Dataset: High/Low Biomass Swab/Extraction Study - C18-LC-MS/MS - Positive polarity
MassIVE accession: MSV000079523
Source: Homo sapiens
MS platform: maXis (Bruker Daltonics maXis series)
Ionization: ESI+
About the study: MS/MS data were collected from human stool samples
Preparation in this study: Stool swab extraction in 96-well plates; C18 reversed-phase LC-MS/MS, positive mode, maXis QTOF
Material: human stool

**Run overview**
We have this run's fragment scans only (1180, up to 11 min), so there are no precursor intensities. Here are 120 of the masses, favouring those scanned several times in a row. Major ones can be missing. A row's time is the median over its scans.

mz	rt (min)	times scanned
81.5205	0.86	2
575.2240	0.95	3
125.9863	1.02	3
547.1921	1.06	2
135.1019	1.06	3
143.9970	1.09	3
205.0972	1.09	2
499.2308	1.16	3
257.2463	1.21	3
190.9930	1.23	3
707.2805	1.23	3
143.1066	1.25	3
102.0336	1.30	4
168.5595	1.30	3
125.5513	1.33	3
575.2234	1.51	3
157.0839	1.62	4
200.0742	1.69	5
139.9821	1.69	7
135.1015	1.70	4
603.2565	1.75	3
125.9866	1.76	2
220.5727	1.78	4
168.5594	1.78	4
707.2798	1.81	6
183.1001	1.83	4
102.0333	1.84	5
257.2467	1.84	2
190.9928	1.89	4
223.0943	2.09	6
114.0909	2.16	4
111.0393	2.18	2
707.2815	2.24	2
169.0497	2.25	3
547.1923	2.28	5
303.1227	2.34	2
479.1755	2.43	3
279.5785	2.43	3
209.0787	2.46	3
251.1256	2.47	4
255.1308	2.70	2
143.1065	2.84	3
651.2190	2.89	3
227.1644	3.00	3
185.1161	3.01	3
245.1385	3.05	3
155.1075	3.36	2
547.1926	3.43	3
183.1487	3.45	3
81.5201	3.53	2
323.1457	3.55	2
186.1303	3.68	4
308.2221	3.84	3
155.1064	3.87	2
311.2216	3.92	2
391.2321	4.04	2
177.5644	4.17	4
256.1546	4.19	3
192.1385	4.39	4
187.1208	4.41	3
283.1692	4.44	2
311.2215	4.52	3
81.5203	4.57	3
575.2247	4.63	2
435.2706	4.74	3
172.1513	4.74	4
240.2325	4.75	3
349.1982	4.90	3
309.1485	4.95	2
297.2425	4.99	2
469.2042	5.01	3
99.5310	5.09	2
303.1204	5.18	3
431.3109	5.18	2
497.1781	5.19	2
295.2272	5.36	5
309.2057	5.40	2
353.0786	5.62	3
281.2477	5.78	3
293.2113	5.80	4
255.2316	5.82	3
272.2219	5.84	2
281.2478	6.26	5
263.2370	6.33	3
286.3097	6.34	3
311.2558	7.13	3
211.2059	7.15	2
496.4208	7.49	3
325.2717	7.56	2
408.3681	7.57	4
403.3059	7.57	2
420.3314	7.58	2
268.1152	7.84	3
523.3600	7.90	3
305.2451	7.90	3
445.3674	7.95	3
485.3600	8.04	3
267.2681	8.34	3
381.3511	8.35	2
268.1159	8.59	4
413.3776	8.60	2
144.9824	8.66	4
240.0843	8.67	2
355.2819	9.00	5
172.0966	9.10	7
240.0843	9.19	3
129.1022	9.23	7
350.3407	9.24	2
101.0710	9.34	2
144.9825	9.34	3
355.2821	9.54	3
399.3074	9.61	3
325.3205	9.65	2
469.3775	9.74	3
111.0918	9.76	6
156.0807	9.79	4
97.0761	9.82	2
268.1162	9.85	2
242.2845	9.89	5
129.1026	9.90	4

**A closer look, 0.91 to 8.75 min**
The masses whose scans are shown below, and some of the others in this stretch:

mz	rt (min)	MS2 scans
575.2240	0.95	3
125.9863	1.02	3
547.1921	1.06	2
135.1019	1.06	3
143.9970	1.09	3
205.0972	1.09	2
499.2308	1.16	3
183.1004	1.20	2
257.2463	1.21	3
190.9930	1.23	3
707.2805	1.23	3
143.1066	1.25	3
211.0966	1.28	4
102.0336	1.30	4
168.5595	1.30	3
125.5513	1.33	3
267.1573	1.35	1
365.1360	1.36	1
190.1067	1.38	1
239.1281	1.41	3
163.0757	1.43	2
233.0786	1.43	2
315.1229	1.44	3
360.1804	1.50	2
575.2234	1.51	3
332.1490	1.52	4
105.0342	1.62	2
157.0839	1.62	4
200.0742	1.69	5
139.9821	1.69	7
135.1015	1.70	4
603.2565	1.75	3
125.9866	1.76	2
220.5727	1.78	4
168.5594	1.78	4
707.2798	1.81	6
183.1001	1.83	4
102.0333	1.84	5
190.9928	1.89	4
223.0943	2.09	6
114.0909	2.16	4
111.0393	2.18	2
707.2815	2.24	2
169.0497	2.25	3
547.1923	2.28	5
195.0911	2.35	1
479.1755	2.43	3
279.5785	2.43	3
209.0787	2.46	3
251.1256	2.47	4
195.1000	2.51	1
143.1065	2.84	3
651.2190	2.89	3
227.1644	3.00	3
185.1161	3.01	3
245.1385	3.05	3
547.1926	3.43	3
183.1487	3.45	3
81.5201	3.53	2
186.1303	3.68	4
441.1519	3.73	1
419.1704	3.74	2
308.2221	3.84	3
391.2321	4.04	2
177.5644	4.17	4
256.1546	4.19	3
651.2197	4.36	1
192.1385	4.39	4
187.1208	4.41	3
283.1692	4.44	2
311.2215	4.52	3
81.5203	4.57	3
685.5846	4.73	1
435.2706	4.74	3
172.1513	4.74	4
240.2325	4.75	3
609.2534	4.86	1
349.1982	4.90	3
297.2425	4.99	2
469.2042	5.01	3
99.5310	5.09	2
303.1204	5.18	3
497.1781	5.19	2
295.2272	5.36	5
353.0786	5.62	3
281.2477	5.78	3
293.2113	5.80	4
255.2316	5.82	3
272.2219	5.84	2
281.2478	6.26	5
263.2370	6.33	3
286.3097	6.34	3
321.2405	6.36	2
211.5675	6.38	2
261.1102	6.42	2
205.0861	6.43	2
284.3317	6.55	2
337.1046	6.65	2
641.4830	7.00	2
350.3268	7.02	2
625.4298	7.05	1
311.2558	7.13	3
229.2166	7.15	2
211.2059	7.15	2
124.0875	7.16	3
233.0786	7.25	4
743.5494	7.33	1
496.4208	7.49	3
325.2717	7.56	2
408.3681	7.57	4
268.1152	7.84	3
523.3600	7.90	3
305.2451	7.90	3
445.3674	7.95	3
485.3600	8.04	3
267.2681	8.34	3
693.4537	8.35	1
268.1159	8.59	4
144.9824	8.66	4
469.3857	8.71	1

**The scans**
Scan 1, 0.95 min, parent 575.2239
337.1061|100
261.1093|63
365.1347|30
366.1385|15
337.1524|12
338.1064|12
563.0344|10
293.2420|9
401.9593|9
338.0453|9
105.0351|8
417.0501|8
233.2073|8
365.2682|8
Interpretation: Tentative formulas, best first: C28H35N2O11+ 0.08.

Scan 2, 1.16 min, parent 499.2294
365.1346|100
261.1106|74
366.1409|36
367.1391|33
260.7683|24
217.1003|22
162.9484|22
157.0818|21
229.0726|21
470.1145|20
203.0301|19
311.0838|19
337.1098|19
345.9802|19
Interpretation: Ion formula probably C26H36NaO8+. Another ion of the same compound would help confirm this.

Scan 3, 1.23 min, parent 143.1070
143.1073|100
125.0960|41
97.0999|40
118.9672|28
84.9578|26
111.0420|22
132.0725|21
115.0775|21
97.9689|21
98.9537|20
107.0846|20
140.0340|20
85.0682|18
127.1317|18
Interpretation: The ion is C8H15O2+. Some main peaks are unassigned, so the spectrum may be mixed.

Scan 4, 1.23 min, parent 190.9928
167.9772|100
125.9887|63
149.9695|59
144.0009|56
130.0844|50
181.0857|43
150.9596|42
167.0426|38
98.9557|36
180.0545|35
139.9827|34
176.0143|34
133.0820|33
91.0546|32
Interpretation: No annotation.

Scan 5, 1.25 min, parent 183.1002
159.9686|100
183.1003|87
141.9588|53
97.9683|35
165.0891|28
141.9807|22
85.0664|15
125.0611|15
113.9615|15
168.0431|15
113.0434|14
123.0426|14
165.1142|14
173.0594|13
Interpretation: Ion formula probably C10H15O3+. May be an in-source fragment. Some main peaks are unassigned, so the spectrum may be mixed.

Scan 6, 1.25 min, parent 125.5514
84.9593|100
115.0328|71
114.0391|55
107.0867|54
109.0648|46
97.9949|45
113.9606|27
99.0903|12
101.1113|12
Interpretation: Unknown.

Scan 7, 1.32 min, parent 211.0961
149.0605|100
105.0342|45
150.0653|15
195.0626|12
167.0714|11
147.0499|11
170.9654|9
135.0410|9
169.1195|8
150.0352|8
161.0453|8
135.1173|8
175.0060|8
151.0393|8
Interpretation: Ion formula probably C11H15O4+.
Structure candidates for C11H14O4 [M+H]+, most likely first: 0.18 2-(2-Hydroxyethoxy)ethyl benzoate, O=C(OCCOCCO)c1ccccc1 | 0.82 not listed
Annotated peaks: 105.0342 C7H5O+ | 149.0605 C9H9O2+ | 151.0393 C8H7O3+ | 167.0714 C9H11O3+

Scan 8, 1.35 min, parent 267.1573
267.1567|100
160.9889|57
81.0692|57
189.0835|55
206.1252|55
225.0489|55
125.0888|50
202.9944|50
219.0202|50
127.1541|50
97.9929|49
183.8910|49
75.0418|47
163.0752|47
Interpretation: Ion formula probably C15H23O4+. The call may need more than this one scan. Some main peaks are unassigned, so the spectrum may be mixed.

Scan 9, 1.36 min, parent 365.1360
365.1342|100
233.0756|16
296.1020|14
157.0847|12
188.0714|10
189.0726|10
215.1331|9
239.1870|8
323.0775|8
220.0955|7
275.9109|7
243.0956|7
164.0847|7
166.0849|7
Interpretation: Ion formula probably C20H22NaO5+. Another ion of the same compound would help confirm this.

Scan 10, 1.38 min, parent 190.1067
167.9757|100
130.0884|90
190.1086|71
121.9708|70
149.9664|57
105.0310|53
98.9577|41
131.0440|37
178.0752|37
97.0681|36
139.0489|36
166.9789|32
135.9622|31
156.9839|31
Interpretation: Ion formula probably C8H16NO4+. A better scan would help confirm this. Some main peaks are unassigned, so the spectrum may be mixed.

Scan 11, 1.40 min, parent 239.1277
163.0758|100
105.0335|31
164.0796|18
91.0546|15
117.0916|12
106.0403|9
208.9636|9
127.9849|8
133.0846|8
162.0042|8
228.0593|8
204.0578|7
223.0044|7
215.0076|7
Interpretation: Ion C13H19O4+, likely [M+H]+ of C13H18O4; structure open. Likely class: Benzene and substituted derivatives.
Structure candidates for C13H18O4 [M+H]+, most likely first: 0.38 1-(2-hydroxypropoxy)propan-2-yl benzoate, CC(O)COCC(C)OC(=O)c1ccccc1 | 0.08 1-(1-hydroxypropan-2-yloxy)propan-2-yl benzoate, CC(CO)OCC(C)OC(=O)c1ccccc1 | 0.54 not listed
Annotated peaks: 91.0546 C7H7+ | 105.0335 C7H5O+ | 117.0916 C6H13O2+ | 133.0846 C6H13O3+ | 163.0758 C10H11O2+

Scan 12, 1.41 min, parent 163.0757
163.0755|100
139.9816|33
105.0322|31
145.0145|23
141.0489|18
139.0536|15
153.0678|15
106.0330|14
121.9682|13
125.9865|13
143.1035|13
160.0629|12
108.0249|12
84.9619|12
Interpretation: Ion formula probably C10H11O2+. Some main peaks are unassigned, so the spectrum may be mixed.

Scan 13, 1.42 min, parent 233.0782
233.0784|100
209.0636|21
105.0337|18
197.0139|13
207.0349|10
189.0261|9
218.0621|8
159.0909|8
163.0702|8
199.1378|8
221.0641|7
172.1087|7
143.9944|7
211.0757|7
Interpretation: Ion formula probably C11H14NaO4+. Another ion of the same compound would help confirm this.

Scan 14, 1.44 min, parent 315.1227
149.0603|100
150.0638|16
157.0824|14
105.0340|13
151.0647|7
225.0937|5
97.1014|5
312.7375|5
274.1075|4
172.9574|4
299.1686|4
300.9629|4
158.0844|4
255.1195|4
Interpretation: Ion formula probably C18H19O5+.
Structure candidates for C18H18O5 [M+H]+, most likely first: 0.38 Diethylene glycol dibenzoate, O=C(OCCOCCOC(=O)c1ccccc1)c1ccccc1 | 0.62 not listed
Annotated peaks: 97.1014 C7H13+ | 105.0340 C7H5O+ | 149.0603 C9H9O2+

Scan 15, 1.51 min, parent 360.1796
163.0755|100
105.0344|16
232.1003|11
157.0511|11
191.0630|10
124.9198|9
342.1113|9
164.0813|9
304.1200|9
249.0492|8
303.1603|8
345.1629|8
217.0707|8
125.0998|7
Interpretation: The ion is C20H26NO5+. A better scan would help confirm this.
Annotated peaks: 105.0344 C7H5O+ | 157.0511 C7H9O4+ | 163.0755 C10H11O2+ | 303.1603 C18H23O4+ | 304.1200 C16H18NO5+

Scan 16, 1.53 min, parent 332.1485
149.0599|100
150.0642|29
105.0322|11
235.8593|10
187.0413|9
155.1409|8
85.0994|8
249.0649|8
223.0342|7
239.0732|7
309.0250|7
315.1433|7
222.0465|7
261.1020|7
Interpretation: The ion is C18H22NO5+. A better scan would help confirm this.
Annotated peaks: 105.0322 C7H5O+ | 149.0599 C9H9O2+

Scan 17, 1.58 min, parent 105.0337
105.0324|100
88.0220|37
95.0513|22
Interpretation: Ion formula probably C7H5O+. A better scan would help confirm this.

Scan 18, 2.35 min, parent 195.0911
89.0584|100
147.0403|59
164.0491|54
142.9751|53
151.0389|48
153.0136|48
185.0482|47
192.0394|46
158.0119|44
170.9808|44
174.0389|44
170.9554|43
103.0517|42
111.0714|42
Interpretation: Mass differences fit CH5N to 164.0491.

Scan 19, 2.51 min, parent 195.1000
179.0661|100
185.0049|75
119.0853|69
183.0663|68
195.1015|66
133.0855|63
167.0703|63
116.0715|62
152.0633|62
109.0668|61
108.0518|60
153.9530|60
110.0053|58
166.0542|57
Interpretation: Ion formula probably C11H15O3+. Another ion of the same compound would help confirm this. Some main peaks are unassigned, so the spectrum may be mixed.

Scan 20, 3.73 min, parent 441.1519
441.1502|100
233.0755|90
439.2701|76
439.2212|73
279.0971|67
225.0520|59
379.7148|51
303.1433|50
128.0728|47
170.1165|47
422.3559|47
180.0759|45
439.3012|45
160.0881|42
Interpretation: The ion is C22H26NaO8+. Another ion of the same compound would help confirm this. Some main peaks are unassigned, so the spectrum may be mixed.

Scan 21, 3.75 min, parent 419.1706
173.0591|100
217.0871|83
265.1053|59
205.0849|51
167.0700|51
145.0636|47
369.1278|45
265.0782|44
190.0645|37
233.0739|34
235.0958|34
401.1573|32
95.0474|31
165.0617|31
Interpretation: Tentatively syringaresinol, COc1cc(C2OCC3C(c4cc(OC)c(O)c(OC)c4)OCC23)cc(OC)c1O (C22H26O8, [M+H]+). Some main peaks are unassigned, so the spectrum may be mixed.

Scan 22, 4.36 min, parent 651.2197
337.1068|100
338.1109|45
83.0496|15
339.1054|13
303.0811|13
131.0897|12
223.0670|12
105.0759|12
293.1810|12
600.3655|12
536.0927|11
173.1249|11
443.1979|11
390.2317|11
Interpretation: Ion C36H36NaO10+, likely [2M+Na]+ of C18H18O5; structure open. Another ion of the same compound would help confirm this.
Annotated peaks: 83.0496 C5H7O+

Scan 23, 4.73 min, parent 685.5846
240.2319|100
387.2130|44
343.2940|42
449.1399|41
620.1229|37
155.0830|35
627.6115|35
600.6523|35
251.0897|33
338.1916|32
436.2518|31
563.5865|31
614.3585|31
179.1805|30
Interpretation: The ion is C38H77N4O6+. A better scan would help confirm this.

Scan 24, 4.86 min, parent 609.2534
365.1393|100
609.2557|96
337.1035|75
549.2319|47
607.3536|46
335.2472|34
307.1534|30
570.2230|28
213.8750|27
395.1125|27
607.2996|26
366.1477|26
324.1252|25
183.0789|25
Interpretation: Mass differences fit C2H4O2 to 549.2319.

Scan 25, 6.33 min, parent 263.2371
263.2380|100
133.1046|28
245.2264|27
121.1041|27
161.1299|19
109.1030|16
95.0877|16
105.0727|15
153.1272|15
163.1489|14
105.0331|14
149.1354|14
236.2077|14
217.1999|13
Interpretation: The ion is C18H31O+. Some main peaks are unassigned, so the spectrum may be mixed.

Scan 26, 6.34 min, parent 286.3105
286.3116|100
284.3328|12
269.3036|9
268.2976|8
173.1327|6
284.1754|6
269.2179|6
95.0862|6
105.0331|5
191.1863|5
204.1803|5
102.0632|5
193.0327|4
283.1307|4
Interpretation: Unknown.

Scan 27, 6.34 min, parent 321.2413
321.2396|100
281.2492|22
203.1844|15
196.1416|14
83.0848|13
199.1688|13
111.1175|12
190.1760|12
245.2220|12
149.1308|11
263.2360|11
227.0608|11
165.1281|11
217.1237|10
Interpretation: Low-mass fragments fit 111.1175 C8H15+, 83.0848 C6H11+.

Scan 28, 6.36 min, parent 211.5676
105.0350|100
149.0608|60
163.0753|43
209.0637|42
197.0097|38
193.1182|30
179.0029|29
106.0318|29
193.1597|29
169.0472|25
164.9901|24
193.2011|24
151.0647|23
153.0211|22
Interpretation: Not annotated.

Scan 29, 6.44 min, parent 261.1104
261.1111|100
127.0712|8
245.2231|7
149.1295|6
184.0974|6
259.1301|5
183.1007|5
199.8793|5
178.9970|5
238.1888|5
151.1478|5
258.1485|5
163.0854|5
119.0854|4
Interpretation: Ion formula probably C13H18NaO4+. Another ion of the same compound would help confirm this.

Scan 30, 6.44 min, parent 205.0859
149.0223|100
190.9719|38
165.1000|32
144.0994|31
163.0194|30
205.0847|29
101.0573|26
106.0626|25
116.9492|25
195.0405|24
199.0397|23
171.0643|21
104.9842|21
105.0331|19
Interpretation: The ion is C12H13O3+. A better scan would help confirm this. Some main peaks are unassigned, so the spectrum may be mixed.

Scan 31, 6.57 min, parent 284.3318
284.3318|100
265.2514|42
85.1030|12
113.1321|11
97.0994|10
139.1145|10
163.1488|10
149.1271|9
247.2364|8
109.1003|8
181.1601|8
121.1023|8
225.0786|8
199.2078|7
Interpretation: Low-mass fragments fit 113.1321 C8H17+.

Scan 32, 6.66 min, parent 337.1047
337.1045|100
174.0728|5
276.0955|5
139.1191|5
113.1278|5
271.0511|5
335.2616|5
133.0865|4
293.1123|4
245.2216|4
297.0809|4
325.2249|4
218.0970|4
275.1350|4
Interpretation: Ion formula probably C18H18NaO5+. Another ion of the same compound would help confirm this.

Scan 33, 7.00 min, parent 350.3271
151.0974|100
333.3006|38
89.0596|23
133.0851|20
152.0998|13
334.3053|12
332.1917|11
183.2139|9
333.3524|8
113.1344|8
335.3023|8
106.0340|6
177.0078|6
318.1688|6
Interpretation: Tentatively 2-[2-(2-tridecoxyethoxy)ethoxy]ethanol, CCCCCCCCCCCCCOCCOCCOCCO or a related isomer (C19H40O4, [M+NH4]+). A better scan would help confirm this.
Annotated peaks: 151.0974 C6H15O4+ | 333.3006 C19H41O4+

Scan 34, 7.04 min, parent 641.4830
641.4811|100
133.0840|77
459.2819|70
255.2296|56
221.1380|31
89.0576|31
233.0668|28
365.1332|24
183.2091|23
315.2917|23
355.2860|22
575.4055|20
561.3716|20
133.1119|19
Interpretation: Ion formula probably C33H69O11+. A better scan would help confirm this. Some main peaks are unassigned, so the spectrum may be mixed.

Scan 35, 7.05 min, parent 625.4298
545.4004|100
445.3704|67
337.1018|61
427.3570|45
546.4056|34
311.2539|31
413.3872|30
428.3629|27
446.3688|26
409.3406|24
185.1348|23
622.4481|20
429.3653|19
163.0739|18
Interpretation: No confident match or formula.

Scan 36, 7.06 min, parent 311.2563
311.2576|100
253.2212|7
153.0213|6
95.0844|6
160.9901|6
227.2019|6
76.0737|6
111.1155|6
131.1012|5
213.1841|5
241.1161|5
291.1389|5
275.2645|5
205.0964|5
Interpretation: The ion is C17H36NaO3+. Another ion of the same compound would help confirm this.

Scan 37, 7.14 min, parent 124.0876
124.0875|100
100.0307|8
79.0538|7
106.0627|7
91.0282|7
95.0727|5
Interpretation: Ion formula probably C6H10N3+. A better scan would help confirm this.

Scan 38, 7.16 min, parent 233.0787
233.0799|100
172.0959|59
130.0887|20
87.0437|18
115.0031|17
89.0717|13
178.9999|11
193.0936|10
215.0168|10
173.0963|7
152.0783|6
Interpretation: Low-mass fragments fit 115.0031 C4H3O4+, 89.0717 C3H9N2O+, 87.0437 C4H7O2+.

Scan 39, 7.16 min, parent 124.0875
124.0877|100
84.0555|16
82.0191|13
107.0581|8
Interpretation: Ion C6H10N3+, likely [M+H]+ of C6H9N3; structure open.

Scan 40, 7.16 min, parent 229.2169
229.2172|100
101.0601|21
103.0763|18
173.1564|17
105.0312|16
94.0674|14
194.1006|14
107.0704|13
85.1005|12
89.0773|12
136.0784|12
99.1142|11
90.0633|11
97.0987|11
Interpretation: Ion formula probably C14H29O2+.

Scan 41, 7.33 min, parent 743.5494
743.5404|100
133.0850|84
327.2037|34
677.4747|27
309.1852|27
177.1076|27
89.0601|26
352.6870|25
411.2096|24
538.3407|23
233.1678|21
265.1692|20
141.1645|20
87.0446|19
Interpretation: Low-mass fragments fit 141.1645 C10H21+, 89.0601 C4H9O2+, 87.0446 C4H7O2+.

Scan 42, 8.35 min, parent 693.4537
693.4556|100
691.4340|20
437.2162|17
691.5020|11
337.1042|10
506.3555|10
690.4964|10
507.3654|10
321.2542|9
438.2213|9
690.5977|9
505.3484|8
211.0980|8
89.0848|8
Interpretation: The ion is C37H66NaO10+. Another ion of the same compound would help confirm this.

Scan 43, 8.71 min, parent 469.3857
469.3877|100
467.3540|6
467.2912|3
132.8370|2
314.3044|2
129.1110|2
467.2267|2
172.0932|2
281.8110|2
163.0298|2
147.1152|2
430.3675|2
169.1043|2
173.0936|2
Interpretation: No annotation.

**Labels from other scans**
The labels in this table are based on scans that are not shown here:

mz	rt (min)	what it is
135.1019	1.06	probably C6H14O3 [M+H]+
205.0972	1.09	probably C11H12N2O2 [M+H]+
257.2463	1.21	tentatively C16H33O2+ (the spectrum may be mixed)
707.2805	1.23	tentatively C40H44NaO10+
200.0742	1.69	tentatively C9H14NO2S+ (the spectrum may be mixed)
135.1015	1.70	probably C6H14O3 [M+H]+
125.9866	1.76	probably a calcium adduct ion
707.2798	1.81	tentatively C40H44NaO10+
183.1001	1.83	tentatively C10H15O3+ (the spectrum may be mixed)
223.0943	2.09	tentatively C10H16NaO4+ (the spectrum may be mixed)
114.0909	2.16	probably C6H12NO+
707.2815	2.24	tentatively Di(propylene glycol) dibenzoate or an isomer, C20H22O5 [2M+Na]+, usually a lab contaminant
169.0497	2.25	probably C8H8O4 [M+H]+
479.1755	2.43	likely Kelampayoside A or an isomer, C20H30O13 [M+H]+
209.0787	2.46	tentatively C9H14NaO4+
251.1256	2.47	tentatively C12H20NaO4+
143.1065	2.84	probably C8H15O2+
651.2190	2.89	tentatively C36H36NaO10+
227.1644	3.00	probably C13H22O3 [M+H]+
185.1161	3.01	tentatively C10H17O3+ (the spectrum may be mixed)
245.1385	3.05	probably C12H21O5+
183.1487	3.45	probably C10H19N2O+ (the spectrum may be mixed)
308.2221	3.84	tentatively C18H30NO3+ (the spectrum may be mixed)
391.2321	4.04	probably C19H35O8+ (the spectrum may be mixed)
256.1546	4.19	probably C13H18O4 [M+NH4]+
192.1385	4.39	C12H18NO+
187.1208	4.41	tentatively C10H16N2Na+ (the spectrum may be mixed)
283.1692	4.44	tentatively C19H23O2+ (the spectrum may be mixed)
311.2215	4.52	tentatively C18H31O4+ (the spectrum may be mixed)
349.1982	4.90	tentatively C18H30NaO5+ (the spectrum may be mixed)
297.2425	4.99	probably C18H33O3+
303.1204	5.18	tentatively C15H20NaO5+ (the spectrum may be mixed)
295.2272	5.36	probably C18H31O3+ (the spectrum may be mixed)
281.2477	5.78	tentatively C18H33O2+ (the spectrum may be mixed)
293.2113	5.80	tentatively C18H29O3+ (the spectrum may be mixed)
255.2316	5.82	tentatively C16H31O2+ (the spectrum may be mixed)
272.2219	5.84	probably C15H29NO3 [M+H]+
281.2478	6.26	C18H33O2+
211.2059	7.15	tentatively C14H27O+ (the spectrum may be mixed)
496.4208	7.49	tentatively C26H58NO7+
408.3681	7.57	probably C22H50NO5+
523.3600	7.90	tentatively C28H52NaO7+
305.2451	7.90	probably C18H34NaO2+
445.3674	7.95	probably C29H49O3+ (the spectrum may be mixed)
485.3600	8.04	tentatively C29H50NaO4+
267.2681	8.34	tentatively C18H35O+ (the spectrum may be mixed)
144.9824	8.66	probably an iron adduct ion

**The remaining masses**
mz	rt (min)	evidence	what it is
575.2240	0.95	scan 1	unknown
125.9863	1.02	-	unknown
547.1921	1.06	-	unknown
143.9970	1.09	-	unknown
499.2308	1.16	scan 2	tentatively C26H36NaO8+
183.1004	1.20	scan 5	tentatively C10H15O3+ (the spectrum may be mixed)
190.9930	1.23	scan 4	unknown
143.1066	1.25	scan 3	probably C8H15O2+ (the spectrum may be mixed)
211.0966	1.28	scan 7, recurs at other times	tentatively C11H15O4+ (perhaps background, or a peak's tail)
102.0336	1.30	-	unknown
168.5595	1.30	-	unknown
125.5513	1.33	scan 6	unknown
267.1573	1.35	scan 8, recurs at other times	tentatively C15H23O4+ (the spectrum may be mixed) (perhaps background, or a peak's tail)
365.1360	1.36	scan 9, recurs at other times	tentatively C20H22NaO5+ (perhaps background, or a peak's tail)
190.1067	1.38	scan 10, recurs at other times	tentatively C8H16NO4+ (the spectrum may be mixed) (perhaps background, or a peak's tail)
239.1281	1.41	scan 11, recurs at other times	probably C13H18O4 [M+H]+ (perhaps background, or a peak's tail)
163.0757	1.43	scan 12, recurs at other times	tentatively C10H11O2+ (the spectrum may be mixed) (perhaps background, or a peak's tail)
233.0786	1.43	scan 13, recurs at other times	tentatively C11H14NaO4+ (perhaps background, or a peak's tail)
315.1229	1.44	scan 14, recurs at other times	tentatively C18H19O5+ (perhaps background, or a peak's tail)
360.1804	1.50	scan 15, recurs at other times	probably C20H26NO5+ (perhaps background, or a peak's tail)
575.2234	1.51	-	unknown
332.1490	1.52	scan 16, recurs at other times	probably C18H22NO5+ (perhaps background, or a peak's tail)
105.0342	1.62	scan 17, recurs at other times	tentatively C7H5O+ (perhaps background, or a peak's tail)
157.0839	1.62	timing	probably [M+Na]+ of the molecule that gives 135.1015 (C6H14O3)
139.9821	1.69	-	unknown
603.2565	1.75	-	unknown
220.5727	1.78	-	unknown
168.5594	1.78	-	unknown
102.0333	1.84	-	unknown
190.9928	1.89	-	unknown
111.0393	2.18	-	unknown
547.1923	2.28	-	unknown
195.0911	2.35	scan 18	unknown
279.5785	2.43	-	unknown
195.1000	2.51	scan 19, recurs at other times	tentatively C11H15O3+ (the spectrum may be mixed) (perhaps background, or a peak's tail)
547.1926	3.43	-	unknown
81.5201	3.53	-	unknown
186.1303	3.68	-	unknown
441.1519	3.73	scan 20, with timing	probably [M+Na]+ of the molecule that gives 419.1704 (tentatively syringaresinol)
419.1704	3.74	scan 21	tentatively syringaresinol, C22H26O8 [M+H]+ (the spectrum may be mixed)
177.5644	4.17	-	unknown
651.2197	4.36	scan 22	probably C18H18O5 [2M+Na]+
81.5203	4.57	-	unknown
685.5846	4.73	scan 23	probably C38H77N4O6+
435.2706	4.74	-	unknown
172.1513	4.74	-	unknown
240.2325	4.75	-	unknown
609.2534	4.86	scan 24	unknown
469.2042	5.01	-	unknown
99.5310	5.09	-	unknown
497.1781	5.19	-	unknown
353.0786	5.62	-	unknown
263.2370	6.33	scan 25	probably C18H31O+ (the spectrum may be mixed)
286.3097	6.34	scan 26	unknown
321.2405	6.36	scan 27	unknown
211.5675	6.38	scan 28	unknown
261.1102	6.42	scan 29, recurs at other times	tentatively C13H18NaO4+ (perhaps background, or a peak's tail)
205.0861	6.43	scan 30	probably C12H13O3+ (the spectrum may be mixed)
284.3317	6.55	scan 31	unknown
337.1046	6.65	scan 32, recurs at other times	tentatively C18H18NaO5+ (perhaps background, or a peak's tail)
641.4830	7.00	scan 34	tentatively C33H69O11+ (the spectrum may be mixed), in a PEG-type series, so probably a contaminant
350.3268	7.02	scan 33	tentatively 2-[2-(2-tridecoxyethoxy)ethoxy]ethanol or an isomer, C19H40O4 [M+NH4]+, usually a lab contaminant
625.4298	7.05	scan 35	unknown
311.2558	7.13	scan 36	probably C17H36NaO3+
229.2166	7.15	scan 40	tentatively C14H29O2+
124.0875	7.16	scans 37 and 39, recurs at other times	probably C6H9N3 [M+H]+ (perhaps background, or a peak's tail)
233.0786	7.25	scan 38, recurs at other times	unknown (perhaps background, or a peak's tail)
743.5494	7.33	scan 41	unknown
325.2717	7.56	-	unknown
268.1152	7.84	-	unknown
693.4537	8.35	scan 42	probably C37H66NaO10+
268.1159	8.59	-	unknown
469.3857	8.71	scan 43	unknown

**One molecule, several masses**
- At 1.70 min, 2 masses probably come from one molecule, C6H14O3: 135.1015 [M+H]+ and 157.0839 [M+Na]+.
- At 3.74 min, 2 masses probably come from one molecule, tentatively syringaresinol (C22H26O8): 419.1704 [M+H]+ and 441.1519 [M+Na]+.